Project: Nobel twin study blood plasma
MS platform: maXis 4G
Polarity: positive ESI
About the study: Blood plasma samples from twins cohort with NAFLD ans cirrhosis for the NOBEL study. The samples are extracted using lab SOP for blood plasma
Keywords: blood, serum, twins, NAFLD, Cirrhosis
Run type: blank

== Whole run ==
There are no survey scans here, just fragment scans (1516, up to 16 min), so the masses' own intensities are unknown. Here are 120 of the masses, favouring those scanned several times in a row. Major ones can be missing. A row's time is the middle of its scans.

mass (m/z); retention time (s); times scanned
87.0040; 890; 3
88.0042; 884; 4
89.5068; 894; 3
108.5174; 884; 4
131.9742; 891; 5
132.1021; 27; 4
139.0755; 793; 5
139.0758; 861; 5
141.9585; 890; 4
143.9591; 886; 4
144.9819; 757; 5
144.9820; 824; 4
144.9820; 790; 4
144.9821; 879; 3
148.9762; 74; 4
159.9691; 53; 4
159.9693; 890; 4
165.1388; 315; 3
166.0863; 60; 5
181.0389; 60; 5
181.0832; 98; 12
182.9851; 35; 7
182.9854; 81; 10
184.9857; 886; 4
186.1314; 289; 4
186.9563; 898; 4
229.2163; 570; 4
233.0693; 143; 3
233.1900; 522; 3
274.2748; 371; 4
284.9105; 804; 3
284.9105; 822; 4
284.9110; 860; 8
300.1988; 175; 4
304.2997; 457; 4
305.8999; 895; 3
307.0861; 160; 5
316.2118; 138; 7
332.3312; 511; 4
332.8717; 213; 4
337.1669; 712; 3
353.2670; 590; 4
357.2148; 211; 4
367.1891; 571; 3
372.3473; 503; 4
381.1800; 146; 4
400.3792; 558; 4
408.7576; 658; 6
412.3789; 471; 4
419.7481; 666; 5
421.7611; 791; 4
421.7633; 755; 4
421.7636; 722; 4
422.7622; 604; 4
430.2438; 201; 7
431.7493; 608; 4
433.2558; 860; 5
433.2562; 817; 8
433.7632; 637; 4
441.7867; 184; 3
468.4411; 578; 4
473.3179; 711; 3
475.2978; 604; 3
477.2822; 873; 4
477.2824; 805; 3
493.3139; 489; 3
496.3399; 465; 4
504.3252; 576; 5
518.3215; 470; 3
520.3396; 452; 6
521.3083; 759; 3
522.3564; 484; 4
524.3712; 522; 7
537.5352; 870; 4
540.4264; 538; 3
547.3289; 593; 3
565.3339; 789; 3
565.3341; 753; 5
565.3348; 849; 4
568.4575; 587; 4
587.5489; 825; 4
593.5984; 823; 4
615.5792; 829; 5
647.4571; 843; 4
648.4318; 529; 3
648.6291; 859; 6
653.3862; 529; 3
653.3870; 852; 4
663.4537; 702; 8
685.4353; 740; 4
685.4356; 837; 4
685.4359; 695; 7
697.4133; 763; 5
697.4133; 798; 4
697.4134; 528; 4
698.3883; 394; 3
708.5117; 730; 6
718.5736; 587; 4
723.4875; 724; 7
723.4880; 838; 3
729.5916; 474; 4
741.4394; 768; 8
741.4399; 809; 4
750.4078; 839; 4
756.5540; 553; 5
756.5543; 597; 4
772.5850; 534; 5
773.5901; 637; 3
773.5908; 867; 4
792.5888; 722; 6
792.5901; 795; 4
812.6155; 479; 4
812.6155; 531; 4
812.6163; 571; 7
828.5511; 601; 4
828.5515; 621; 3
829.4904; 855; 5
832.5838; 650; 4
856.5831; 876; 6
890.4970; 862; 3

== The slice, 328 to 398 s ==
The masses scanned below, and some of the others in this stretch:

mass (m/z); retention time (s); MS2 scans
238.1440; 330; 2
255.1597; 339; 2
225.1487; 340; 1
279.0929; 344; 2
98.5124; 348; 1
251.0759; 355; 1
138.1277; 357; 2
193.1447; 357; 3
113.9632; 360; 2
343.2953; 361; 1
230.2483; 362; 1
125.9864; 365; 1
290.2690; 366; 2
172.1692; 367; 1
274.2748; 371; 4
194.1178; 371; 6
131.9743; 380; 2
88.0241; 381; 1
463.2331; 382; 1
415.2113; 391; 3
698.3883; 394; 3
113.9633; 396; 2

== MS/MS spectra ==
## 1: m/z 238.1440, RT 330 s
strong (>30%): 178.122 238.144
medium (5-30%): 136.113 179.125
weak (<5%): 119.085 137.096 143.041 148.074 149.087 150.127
C13H20NO3+; most likely C13H19NO3 as [M+H]+. No structure assigned. A better scan would help confirm this.
Fragment ions: 137.096 C9H13O+; 178.122 C11H16NO+ loss of C2H4O2; 238.144 C13H20NO3+ precursor

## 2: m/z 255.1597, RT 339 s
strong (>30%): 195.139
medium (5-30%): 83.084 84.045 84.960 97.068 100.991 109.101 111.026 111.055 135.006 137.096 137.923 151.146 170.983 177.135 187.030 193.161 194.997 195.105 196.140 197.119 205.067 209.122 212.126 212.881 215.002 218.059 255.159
The ion is C14H23O4+. A better scan would help confirm this.

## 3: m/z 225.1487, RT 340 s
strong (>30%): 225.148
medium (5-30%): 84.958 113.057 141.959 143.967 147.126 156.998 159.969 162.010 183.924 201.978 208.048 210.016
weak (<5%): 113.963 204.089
Ion formula probably C13H21O3+. A better scan would help confirm this.

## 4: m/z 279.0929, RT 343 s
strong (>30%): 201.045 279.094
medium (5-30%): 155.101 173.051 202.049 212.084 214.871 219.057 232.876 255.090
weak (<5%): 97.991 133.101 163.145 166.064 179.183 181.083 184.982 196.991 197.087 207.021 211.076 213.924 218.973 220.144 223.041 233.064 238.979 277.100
Ion formula probably C18H16OP+.

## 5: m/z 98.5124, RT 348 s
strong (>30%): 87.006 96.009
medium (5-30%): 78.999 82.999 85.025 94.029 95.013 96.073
Unknown.

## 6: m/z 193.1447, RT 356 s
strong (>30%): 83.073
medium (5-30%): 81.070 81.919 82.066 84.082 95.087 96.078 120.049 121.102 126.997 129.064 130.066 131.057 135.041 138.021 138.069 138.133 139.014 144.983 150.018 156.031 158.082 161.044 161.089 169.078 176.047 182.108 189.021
No confident match or formula.

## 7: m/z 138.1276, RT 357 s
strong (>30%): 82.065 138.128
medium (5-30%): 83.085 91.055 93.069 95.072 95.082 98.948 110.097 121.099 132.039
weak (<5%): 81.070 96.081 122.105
C9H16N+; most likely C9H15N as [M+H]+. No structure assigned.
Fragment ions: 81.070 C6H9+ loss of C3H7N; 82.065 C5H8N+ loss of C4H8; 83.085 C6H11+ loss of C3H5N; 93.069 C7H9+ loss of C2H7N; 96.081 C6H10N+ loss of C3H6; 110.097 C7H12N+ loss of C2H4; 138.128 C9H16N+ precursor

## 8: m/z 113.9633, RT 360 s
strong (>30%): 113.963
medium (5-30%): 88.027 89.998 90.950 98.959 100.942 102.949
Reads as inorganic or metal-containing ion.

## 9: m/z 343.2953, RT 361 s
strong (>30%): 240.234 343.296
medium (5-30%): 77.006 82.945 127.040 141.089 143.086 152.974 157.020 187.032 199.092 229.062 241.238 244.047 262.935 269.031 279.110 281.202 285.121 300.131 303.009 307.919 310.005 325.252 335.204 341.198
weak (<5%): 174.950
Ion formula probably C19H39N2O3+.

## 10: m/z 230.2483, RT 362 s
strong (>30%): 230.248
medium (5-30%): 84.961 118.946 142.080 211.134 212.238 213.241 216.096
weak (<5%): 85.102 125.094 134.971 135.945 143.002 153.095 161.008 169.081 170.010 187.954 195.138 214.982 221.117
Ion formula probably C14H32NO+.

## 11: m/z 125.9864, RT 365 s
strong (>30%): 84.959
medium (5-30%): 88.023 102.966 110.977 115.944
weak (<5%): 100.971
Likely calcium adduct ion: CaC3H4NO2+.

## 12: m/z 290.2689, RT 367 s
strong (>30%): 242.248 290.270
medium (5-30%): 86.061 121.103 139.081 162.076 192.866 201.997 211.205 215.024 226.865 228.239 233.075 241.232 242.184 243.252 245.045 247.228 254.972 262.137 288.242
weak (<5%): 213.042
Ion formula probably C16H36NO3+.

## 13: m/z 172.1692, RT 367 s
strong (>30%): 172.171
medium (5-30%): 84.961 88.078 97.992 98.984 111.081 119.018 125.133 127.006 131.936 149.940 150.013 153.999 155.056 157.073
Ion formula probably C10H22NO+. A better scan would help confirm this. Some main peaks are unassigned, so the spectrum may be mixed.

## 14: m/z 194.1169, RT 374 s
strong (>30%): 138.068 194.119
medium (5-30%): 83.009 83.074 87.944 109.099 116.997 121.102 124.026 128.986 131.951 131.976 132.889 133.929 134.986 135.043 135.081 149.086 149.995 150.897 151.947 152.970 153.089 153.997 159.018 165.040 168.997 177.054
Neutral losses: C3H9N to 135.043.

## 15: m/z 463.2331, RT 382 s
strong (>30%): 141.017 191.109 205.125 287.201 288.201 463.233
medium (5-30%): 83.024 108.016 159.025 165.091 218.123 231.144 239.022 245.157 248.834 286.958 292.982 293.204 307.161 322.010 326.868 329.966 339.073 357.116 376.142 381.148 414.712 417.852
Ion formula probably C25H35O8+. A better scan would help confirm this. Some main peaks are unassigned, so the spectrum may be mixed.

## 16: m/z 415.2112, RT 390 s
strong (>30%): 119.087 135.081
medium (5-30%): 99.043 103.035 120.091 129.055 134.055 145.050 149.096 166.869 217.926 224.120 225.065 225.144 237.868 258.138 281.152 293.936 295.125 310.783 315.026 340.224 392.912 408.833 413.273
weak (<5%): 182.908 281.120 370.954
C24H31O6+; most likely C24H30O6 as [M+H]+. No structure assigned. Some main peaks are unassigned, so the spectrum may be mixed.

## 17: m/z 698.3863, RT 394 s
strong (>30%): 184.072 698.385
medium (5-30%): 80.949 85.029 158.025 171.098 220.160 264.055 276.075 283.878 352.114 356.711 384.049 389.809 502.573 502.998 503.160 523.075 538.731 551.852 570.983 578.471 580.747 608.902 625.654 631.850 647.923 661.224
Not annotated.

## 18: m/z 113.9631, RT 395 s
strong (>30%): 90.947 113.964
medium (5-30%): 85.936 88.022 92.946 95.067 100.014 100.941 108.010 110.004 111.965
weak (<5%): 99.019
Likely iron adduct ion: FeC2H4NO+. A better scan would help confirm this.

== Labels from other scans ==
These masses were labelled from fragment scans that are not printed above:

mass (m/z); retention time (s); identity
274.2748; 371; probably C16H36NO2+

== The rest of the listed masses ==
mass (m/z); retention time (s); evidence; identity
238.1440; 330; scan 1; probably C13H19NO3 [M+H]+
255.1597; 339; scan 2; probably C14H23O4+
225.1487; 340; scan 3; tentatively C13H21O3+
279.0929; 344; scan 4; tentatively C18H16OP+
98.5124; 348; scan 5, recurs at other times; unknown (perhaps background, or a peak's tail)
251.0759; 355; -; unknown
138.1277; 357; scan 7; probably C9H15N [M+H]+
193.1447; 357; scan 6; unknown
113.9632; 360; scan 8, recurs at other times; probably an inorganic or metal-containing ion (perhaps background, or a peak's tail)
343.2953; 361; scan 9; tentatively C19H39N2O3+
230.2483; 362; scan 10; tentatively C14H32NO+
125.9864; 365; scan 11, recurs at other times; probably a calcium adduct ion (perhaps background, or a peak's tail)
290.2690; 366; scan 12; tentatively C16H36NO3+
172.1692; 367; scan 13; tentatively C10H22NO+ (the spectrum may be mixed)
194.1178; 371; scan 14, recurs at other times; unknown (perhaps background, or a peak's tail)
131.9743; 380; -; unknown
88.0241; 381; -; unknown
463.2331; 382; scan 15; tentatively C25H35O8+ (the spectrum may be mixed)
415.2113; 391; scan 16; probably C24H30O6 [M+H]+ (the spectrum may be mixed)
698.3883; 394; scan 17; unknown
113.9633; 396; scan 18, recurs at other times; probably an iron adduct ion (perhaps background, or a peak's tail)